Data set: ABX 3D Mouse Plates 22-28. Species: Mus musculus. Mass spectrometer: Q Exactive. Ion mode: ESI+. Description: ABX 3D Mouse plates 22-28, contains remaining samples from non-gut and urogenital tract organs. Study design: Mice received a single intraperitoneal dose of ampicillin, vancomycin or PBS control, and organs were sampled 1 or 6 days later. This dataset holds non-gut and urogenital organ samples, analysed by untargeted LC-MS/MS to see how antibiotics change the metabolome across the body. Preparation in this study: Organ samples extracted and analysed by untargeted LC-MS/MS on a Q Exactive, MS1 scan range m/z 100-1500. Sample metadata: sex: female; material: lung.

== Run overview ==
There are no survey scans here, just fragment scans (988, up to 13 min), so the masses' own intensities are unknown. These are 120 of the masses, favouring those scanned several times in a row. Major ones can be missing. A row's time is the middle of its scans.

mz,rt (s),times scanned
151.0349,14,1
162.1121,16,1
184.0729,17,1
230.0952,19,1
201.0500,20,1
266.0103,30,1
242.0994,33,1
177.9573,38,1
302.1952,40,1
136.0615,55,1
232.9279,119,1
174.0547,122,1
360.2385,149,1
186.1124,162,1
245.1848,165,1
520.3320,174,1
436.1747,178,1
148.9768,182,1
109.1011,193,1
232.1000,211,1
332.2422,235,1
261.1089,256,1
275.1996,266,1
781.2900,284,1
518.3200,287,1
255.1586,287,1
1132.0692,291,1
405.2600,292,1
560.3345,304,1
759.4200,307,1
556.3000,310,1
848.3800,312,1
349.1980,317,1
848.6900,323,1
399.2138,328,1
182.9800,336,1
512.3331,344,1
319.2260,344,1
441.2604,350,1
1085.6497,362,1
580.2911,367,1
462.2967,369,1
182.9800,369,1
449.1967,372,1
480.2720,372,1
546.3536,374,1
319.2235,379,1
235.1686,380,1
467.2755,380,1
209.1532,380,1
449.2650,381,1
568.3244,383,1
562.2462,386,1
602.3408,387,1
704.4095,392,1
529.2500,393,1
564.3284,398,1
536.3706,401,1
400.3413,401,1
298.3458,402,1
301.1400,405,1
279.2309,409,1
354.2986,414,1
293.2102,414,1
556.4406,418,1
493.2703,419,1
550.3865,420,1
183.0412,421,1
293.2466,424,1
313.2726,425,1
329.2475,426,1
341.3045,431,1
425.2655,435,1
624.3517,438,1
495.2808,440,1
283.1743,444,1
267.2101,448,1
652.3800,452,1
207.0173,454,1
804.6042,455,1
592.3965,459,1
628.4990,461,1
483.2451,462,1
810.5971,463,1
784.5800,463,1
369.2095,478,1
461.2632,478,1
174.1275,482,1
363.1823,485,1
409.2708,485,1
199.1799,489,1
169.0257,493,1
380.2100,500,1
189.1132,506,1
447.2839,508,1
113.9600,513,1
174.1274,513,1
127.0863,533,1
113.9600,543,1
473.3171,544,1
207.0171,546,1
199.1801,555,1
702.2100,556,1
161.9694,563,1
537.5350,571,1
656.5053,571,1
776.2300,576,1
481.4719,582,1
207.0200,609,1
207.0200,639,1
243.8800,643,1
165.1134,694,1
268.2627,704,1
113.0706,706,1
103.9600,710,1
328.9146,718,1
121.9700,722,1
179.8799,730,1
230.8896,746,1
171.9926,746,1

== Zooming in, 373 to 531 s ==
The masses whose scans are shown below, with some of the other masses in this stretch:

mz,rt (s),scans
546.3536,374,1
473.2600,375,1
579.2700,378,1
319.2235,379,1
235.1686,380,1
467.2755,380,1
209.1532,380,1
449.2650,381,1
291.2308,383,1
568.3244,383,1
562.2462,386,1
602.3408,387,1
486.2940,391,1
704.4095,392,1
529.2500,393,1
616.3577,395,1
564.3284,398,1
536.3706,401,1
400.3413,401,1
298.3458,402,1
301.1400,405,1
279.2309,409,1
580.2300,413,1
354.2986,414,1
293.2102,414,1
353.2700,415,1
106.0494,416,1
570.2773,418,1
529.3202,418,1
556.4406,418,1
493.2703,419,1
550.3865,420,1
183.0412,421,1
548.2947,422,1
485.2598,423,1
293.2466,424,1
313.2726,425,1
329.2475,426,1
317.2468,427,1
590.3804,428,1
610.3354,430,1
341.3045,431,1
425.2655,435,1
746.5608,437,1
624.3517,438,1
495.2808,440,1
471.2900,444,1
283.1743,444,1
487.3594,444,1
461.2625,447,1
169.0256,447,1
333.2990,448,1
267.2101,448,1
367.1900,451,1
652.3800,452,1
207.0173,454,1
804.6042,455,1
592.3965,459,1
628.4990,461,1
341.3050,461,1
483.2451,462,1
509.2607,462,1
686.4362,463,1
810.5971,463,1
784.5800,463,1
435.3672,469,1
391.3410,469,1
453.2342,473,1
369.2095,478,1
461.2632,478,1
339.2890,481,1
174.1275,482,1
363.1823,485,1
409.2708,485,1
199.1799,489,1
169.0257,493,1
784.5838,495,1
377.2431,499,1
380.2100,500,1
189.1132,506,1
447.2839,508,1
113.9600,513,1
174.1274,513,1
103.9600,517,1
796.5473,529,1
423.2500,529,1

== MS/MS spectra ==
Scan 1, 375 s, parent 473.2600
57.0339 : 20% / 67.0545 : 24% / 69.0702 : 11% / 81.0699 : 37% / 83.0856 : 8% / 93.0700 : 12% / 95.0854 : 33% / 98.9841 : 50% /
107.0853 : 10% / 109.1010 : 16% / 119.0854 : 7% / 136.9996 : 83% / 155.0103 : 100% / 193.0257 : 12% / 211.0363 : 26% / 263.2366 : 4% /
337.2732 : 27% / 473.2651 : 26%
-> Small ions: 119.0854 C9H11+, 109.1010 C8H13+, 107.0853 C8H11+, 95.0854 C7H11+, 93.0700 C7H9+, 83.0856 C6H11+, 81.0699 C6H9+, 69.0702 C5H9+, 67.0545 C5H7+, 57.0339 C3H5O+.

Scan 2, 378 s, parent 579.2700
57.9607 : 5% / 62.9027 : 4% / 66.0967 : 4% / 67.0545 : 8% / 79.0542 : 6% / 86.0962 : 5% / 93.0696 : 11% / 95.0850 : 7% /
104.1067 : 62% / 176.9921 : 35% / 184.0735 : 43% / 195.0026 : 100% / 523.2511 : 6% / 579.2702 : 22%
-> Small ions: 104.1067 C5H14NO+, 95.0850 C7H11+, 93.0696 C7H9+, 79.0542 C6H7+, 67.0545 C5H7+. Commonly read as 104.1067 (choline), though other structures fit.

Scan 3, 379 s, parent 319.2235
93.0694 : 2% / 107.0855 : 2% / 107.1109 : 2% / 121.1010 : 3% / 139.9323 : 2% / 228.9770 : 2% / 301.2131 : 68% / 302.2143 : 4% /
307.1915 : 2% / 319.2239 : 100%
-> Likely formula C18H32O3 ([M+Na]+, ion C18H32NaO3+). Confidence 0.86.
Peak formulas, by exact mass:
121.1010 C9H13+
301.2131 C18H30NaO2+
319.2239 C18H32NaO3+ precursor

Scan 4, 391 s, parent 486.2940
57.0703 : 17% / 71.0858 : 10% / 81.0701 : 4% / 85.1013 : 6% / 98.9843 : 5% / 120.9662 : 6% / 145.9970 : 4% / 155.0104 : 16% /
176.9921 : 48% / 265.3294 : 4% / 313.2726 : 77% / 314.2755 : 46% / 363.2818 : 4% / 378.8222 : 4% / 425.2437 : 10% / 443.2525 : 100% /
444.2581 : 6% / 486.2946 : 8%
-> Probably LPE O-18:2, C23H46NO6P, as [M+Na]+. Confidence 0.84.
Peak formulas, by exact mass:
57.0703 C4H9+
71.0858 C5H11+
81.0701 C6H9+
85.1013 C6H13+
145.9970 C2H6NNaO3P+
176.9921 C3H7NaO5P+
313.2726 C19H37O3+
425.2437 C21H39NaO5P+
443.2525 C21H41NaO6P+
486.2946 C23H46NNaO6P+ precursor

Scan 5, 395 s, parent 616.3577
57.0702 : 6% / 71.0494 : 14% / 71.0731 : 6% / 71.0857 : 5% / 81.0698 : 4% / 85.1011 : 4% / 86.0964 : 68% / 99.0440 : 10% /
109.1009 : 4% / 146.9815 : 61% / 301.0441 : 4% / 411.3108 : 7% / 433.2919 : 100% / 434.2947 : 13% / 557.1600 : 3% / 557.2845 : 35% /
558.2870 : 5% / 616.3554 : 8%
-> A weak lead: PC 21:1;O, C29H56NO9P, [M+Na]+. Confidence 0.59.
Peak formulas, by exact mass:
57.0702 C4H9+
71.0494 C4H7O+
71.0857 C5H11+
86.0964 C5H12N+
99.0440 C5H7O2+
109.1009 C8H13+
146.9815 C2H5NaO4P+
411.3108 C24H43O5+
433.2919 C24H42NaO5+
557.2845 C26H47NaO9P+
616.3554 C29H56NNaO9P+ precursor

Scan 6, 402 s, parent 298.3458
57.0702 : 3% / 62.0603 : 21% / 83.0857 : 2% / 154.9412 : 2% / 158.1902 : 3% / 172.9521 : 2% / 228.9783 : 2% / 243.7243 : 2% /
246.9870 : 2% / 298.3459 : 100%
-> Tentative composition C20H44N+. A better scan would help confirm this.

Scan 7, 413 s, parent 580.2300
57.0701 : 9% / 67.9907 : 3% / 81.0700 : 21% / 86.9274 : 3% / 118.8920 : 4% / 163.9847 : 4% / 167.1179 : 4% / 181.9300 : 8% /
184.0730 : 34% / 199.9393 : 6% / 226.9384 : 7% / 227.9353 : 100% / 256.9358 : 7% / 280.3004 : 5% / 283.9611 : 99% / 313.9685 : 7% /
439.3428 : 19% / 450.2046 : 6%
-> Small ions: 81.0700 C6H9+, 57.0701 C4H9+.

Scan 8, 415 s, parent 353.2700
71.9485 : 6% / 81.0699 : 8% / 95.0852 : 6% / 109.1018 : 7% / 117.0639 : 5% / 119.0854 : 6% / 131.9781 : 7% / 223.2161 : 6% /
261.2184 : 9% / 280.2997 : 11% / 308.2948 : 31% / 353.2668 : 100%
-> Small ions: 119.0854 C9H11+, 95.0852 C7H11+, 81.0699 C6H9+.

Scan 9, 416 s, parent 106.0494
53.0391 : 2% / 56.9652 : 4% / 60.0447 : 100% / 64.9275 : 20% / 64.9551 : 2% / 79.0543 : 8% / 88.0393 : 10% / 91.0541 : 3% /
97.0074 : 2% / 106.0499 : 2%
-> Likely SERINE, NC(CO)C(=O)O (C3H7NO3, [M+H]+). Confidence 0.82. Likely class: Carboxylic acids and derivatives. A better scan would help confirm this.
Peak formulas, by exact mass:
60.0447 C2H6NO+
88.0393 C3H6NO2+
106.0499 C3H8NO3+ precursor
Structure candidates for C3H7NO3 [M+H]+, most likely first:
SERINE, NC(CO)C(=O)O: 0.82
not listed: 0.18

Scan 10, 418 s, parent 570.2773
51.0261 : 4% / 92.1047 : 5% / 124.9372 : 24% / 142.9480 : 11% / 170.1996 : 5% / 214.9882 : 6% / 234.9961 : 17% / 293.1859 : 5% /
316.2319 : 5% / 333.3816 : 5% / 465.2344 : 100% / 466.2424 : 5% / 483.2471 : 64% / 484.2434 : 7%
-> Ranked ion formulas (unconfirmed): C28H41N3NaO8+ 0.24.

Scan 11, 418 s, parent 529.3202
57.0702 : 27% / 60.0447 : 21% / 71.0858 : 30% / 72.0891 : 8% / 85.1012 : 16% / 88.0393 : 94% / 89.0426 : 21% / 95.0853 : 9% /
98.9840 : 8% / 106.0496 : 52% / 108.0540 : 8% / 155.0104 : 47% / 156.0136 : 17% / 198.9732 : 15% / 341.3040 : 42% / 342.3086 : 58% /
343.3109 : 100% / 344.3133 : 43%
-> Small ions: 106.0496 C3H8NO3+, 95.0853 C7H11+, 88.0393 C3H6NO2+, 85.1012 C6H13+, 71.0858 C5H11+, 60.0447 C2H6NO+, 57.0702 C4H9+.

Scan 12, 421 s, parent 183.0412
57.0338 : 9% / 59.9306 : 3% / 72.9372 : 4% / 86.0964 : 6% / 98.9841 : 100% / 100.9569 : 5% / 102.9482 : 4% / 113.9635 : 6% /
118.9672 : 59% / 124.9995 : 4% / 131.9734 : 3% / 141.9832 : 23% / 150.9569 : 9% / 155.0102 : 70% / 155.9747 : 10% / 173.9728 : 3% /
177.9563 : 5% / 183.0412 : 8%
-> Likely formula C5H11O5P ([M+H]+, ion C5H12O5P+). Confidence 0.85. Likely class: Organic phosphoric acids and derivatives.
Peak formulas, by exact mass:
57.0338 C3H5O+
98.9841 H4O4P+
155.0102 C3H8O5P+
183.0412 C5H12O5P+ precursor
Structure candidates for C5H11O5P [M+H]+, most likely first:
ethyl oxiran-2-ylmethyl hydrogen phosphate, CCOP(=O)(O)OCC1CO1: 0.20
CCOP1(=O)OCC(CO)O1 (in silico): 0.09
CCOP1(=O)OCC(O)CO1 (in silico): 0.03
not listed: 0.68

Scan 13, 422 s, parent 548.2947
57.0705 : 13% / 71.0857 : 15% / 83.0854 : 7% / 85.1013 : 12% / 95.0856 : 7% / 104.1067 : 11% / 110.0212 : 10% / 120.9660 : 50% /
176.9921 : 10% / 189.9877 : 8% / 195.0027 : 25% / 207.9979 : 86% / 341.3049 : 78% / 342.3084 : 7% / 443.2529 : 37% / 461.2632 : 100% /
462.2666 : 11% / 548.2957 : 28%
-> A weak lead: LPS 18:0, C24H48NO9P, [M+Na]+. Confidence 0.67.
Peak formulas, by exact mass:
57.0705 C4H9+
71.0857 C5H11+
83.0854 C6H11+
85.1013 C6H13+
95.0856 C7H11+
104.1067 C5H14NO+
110.0212 C3H5NNaO2+
176.9921 C3H7NaO5P+
189.9877 C3H6NNaO5P+
195.0027 C3H9NaO6P+
207.9979 C3H8NNaO6P+
341.3049 C21H41O3+
443.2529 C21H41NaO6P+
461.2632 C21H43NaO7P+
548.2957 C24H48NNaO9P+ precursor

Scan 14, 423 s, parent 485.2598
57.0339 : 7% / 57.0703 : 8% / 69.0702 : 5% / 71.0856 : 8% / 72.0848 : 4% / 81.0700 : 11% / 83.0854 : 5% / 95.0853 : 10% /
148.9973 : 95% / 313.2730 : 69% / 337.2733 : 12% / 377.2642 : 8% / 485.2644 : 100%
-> Small ions: 95.0853 C7H11+, 83.0854 C6H11+, 81.0700 C6H9+, 71.0856 C5H11+, 69.0702 C5H9+, 57.0703 C4H9+, 57.0339 C3H5O+.

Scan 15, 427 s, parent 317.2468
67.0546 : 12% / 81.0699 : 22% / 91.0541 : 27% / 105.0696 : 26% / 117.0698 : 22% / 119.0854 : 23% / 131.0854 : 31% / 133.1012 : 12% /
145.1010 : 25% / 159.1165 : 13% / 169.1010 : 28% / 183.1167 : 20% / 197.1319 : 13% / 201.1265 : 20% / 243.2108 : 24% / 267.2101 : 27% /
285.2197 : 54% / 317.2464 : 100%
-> Likely formula C21H32O2 ([M+H]+, ion C21H33O2+). Confidence 0.73. Likely class: Fatty Acyls.
Peak formulas, by exact mass:
67.0546 C5H7+
81.0699 C6H9+
91.0541 C7H7+
105.0696 C8H9+
117.0698 C9H9+
119.0854 C9H11+
131.0854 C10H11+
133.1012 C10H13+
145.1010 C11H13+
159.1165 C12H15+
169.1010 C13H13+
201.1265 C14H17O+
243.2108 C18H27+
267.2101 C20H27+
317.2464 C21H33O2+ precursor

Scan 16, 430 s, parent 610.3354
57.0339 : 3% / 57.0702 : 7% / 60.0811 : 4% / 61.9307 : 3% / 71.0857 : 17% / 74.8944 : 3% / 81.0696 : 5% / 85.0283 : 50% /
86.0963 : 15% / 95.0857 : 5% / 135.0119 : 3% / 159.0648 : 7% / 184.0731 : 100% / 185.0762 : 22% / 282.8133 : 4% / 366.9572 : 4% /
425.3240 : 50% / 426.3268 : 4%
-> A weak lead: PS 22:1;O, C28H52NO11P, [M+H]+. Confidence 0.90.
Peak formulas, by exact mass:
57.0702 C4H9+
71.0857 C5H11+
81.0696 C6H9+
85.0283 C4H5O2+
86.0963 C5H12N+
95.0857 C7H11+
159.0648 C7H11O4+
184.0731 C5H15NO4P+

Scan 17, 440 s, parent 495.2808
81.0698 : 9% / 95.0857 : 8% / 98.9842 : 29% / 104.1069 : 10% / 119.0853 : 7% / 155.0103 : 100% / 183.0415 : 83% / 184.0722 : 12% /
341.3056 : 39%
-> Small ions: 119.0853 C9H11+, 104.1069 C5H14NO+, 95.0857 C7H11+, 81.0698 C6H9+.

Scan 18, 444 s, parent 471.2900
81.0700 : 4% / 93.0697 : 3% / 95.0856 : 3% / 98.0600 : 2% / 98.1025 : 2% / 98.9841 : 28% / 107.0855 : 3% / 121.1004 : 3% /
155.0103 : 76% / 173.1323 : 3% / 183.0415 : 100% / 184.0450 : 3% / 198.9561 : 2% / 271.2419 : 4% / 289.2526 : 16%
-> Ranked ion formulas (unconfirmed): C23H44NaO8+ 0.09.

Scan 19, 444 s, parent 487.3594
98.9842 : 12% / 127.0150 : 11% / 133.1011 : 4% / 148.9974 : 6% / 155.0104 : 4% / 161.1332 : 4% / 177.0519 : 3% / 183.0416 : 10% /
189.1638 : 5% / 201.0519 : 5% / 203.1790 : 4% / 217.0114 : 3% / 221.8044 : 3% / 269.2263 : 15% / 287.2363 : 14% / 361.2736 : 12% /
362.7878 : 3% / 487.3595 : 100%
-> Tentative composition C25H52NaO7+. This ion alone may not settle the call.

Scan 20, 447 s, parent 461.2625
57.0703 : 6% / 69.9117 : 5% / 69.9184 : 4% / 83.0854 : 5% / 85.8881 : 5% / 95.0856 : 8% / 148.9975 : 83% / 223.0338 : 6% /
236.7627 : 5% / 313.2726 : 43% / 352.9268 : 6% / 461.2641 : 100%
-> Tentatively CCCCCCCCCCCCCCCC(=O)OCC(O)COP(=O)(O)OCC or a related isomer (C21H43O7P, [M+Na]+). Confidence 0.52. Likely class: Glycerophospholipids.
Peak formulas, by exact mass:
57.0703 C4H9+
83.0854 C6H11+
95.0856 C7H11+
148.9975 C2H7NaO4P+
223.0338 C5H13NaO6P+
313.2726 C19H37O3+
461.2641 C21H43NaO7P+ precursor

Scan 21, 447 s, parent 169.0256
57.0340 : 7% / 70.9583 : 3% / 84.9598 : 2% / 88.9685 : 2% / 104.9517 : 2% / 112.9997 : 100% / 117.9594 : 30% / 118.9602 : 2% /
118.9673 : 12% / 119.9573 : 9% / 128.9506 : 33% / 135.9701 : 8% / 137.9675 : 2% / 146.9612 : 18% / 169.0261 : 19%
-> Likely formula C4H9O5P ([M+H]+, ion C4H10O5P+). Confidence 0.89. Likely class: Organic phosphoric acids and derivatives.
Peak formulas, by exact mass:
57.0340 C3H5O+
112.9997 CH6O4P+
169.0261 C4H10O5P+ precursor
Structure candidates for C4H9O5P [M+H]+, most likely first:
methyl oxiran-2-ylmethyl hydrogen phosphate, COP(=O)(O)OCC1CO1: 0.13
COP1(=O)OCC(O)CO1: 0.03
not listed: 0.84

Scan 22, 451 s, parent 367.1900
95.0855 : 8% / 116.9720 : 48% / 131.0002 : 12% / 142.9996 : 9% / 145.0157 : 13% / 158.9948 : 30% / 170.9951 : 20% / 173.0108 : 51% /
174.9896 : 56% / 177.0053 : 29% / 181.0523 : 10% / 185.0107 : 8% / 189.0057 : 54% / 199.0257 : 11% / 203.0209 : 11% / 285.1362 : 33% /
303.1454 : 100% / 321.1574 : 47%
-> Small ions: 95.0855 C7H11+.

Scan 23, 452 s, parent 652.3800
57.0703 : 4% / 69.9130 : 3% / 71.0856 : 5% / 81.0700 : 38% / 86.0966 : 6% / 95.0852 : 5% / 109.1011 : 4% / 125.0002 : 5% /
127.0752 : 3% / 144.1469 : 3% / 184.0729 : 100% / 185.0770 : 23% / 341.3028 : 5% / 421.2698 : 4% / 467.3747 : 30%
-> A weak lead: PS 25:1;O, C31H58NO11P, [M+H]+. Confidence 0.81.
Peak formulas, by exact mass:
71.0856 C5H11+
81.0700 C6H9+
86.0966 C5H12N+
95.0852 C7H11+
109.1011 C8H13+
125.0002 C2H6O4P+
184.0729 C5H15NO4P+
421.2698 C21H42O6P+

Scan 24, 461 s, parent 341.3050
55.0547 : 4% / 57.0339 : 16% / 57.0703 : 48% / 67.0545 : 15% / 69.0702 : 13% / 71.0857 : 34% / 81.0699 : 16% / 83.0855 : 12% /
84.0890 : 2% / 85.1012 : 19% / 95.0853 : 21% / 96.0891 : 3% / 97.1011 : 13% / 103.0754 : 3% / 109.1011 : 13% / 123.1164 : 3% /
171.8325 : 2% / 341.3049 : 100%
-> Probably MG 18:0, C21H42O4, as [M+H-H2O]+. Confidence 0.81.
Peak formulas, by exact mass:
55.0547 C4H7+
57.0339 C3H5O+
57.0703 C4H9+
67.0545 C5H7+
69.0702 C5H9+
71.0857 C5H11+
81.0699 C6H9+
83.0855 C6H11+
85.1012 C6H13+
95.0853 C7H11+
97.1011 C7H13+
103.0754 C5H11O2+
109.1011 C8H13+
123.1164 C9H15+
341.3049 C21H41O3+ precursor

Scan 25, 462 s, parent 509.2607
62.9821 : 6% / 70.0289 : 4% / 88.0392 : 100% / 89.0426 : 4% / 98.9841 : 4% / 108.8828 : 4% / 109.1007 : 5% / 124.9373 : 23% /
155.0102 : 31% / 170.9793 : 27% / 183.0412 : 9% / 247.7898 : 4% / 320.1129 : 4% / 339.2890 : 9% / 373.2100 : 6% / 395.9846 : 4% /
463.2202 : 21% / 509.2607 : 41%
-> Mass differences fit C2H6O to 463.2202. Small ions: 88.0392 C3H6NO2+. Ranked ion formulas (unconfirmed): C27H38N2NaO6+ 0.15.

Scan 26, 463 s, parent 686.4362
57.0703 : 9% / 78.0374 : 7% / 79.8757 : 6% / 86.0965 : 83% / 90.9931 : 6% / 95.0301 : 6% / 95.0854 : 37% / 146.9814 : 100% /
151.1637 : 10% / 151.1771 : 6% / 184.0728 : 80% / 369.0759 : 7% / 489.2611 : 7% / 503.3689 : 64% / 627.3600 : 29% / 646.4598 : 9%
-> Probably PC 26:1;O, C34H66NO9P, as [M+Na]+. Confidence 0.83.
Peak formulas, by exact mass:
57.0703 C4H9+
86.0965 C5H12N+
95.0854 C7H11+
146.9814 C2H5NaO4P+
489.2611 C24H42O8P+
503.3689 C29H52NaO5+

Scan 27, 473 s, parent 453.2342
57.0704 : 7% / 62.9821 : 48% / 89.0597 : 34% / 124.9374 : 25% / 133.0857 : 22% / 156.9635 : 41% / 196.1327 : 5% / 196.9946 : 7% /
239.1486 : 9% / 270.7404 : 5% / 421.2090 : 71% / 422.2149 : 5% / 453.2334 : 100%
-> Mass differences fit CH4O to 421.2090. Small ions: 133.0857 C6H13O3+, 89.0597 C4H9O2+, 57.0704 C4H9+. Commonly read as 133.0857 (polyethylene glycol unit), 89.0597 (polyethylene glycol unit), though other structures fit.

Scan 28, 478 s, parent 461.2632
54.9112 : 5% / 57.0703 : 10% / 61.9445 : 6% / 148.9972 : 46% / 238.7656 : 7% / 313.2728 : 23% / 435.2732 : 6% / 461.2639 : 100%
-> Tentatively CCCCCCCCCCCCCCCC(=O)OCC(O)COP(=O)(O)OCC or a related isomer (C21H43O7P, [M+Na]+). Confidence 0.51. Likely class: Glycerophospholipids.
Peak formulas, by exact mass:
57.0703 C4H9+
148.9972 C2H7NaO4P+
313.2728 C19H37O3+
461.2639 C21H43NaO7P+ precursor

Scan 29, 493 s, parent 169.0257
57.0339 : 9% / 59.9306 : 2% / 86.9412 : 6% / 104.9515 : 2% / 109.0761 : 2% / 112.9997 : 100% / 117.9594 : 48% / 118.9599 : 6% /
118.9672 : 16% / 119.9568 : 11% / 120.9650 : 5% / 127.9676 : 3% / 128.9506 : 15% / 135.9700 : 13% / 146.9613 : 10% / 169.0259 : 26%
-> Ion formula C4H10O5P+; adduct and structure open. A better scan would help confirm this.

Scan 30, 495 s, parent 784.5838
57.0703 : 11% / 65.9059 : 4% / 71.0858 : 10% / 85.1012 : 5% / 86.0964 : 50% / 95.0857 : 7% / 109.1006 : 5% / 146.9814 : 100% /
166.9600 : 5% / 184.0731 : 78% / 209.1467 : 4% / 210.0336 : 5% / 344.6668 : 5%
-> Ion formula C42H84NNaO8P+; adduct and structure open. Confidence 0.95. Likely class: Glycerophospholipids.
Peak formulas, by exact mass:
57.0703 C4H9+
71.0858 C5H11+
85.1012 C6H13+
86.0964 C5H12N+
95.0857 C7H11+
109.1006 C8H13+
146.9814 C2H5NaO4P+

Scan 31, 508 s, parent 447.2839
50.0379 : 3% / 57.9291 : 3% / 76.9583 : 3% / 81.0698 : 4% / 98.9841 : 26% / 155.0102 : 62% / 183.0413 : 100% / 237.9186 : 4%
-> Ranked ion formulas (unconfirmed): C21H45NaO6P+ 0.68. Top candidate: [M+Na]+ of C21H45O6P.

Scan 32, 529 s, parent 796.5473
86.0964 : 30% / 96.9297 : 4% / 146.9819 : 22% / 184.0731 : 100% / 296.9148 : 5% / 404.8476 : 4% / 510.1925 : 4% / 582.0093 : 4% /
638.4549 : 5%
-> Likely formula C44H78NO9P ([M+H]+, ion C44H79NO9P+). Confidence 0.85. Likely class: Glycerophospholipids.
Peak formulas, by exact mass:
86.0964 C5H12N+
184.0731 C5H15NO4P+
638.4549 C36H65NO6P+

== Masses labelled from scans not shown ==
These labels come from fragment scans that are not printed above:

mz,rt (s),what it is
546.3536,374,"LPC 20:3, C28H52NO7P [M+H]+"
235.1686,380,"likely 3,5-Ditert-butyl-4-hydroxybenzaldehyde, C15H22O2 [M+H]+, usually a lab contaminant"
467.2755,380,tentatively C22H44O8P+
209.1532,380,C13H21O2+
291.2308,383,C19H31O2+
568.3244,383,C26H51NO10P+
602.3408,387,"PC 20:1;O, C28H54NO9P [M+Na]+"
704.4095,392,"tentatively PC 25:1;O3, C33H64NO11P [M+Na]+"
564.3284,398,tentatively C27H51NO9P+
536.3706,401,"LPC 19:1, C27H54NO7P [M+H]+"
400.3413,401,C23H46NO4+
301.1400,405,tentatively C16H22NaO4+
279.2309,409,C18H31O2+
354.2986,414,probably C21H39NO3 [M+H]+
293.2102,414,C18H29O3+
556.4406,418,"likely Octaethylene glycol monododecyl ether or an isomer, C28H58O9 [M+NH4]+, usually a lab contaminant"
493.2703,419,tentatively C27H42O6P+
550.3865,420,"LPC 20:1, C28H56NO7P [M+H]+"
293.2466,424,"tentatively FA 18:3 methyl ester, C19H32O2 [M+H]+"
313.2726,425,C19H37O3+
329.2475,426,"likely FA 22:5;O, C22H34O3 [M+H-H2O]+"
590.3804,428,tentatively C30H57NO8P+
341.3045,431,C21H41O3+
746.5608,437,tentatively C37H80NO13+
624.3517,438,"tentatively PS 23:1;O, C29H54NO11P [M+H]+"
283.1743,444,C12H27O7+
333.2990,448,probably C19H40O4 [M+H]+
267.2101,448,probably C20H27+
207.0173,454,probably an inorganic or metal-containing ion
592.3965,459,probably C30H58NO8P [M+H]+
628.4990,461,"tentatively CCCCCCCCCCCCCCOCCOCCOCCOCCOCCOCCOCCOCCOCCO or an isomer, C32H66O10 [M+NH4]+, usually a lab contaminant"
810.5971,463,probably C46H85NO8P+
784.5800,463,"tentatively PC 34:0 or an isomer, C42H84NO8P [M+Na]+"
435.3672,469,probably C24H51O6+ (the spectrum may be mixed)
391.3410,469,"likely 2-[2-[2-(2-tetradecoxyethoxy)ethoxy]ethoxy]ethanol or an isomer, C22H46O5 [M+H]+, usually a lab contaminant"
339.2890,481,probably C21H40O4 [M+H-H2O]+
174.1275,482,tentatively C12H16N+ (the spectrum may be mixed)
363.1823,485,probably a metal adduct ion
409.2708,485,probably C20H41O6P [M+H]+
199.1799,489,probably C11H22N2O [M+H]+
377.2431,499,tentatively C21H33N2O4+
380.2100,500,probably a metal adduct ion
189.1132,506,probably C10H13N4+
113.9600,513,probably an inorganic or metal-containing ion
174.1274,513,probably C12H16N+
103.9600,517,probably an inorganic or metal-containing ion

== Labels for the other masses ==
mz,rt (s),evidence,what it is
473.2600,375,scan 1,unlabelled
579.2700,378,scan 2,unlabelled
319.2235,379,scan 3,probably C18H32O3 [M+Na]+
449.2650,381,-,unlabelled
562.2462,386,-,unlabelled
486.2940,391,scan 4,"likely LPE O-18:2, C23H46NO6P [M+Na]+"
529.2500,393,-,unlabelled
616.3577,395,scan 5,"tentatively PC 21:1;O, C29H56NO9P [M+Na]+"
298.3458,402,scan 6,tentatively C20H44N+
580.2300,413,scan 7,unlabelled
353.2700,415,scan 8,unlabelled
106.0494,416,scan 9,"likely SERINE, C3H7NO3 [M+H]+"
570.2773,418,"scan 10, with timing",probably [M+2Na-H]+ of the molecule that gives 548.2947 (tentatively LPS 18:0)
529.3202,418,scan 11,unlabelled
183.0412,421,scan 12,probably C5H11O5P [M+H]+
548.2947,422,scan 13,"tentatively LPS 18:0, C24H48NO9P [M+Na]+"
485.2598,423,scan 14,unlabelled
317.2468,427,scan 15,probably C21H32O2 [M+H]+
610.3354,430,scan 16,"tentatively PS 22:1;O, C28H52NO11P [M+H]+"
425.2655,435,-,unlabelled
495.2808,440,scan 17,unlabelled
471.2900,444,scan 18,unlabelled
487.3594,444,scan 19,tentatively C25H52NaO7+
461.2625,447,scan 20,"tentatively CCCCCCCCCCCCCCCC(=O)OCC(O)COP(=O)(O)OCC or an isomer, C21H43O7P [M+Na]+"
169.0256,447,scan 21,probably C4H9O5P [M+H]+
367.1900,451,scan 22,unlabelled
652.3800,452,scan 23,"tentatively PS 25:1;O, C31H58NO11P [M+H]+"
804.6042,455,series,"likely an ethoxylated polymer, in a series 44.026 Da apart in neutral mass"
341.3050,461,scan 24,"likely MG 18:0, C21H42O4 [M+H-H2O]+"
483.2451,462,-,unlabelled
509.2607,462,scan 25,unlabelled
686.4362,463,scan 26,"likely PC 26:1;O, C34H66NO9P [M+Na]+"
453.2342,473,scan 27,unlabelled
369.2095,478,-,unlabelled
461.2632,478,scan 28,"tentatively CCCCCCCCCCCCCCCC(=O)OCC(O)COP(=O)(O)OCC or an isomer, C21H43O7P [M+Na]+"
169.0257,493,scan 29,probably C4H10O5P+
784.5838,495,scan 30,C42H84NNaO8P+
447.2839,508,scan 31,unlabelled
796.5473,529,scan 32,probably C44H78NO9P [M+H]+
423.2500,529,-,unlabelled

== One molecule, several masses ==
- At 422 s, 2 masses probably come from one molecule, tentatively LPS 18:0 (C24H48NO9P): 548.2947 [M+Na]+ and 570.2773 [M+2Na-H]+.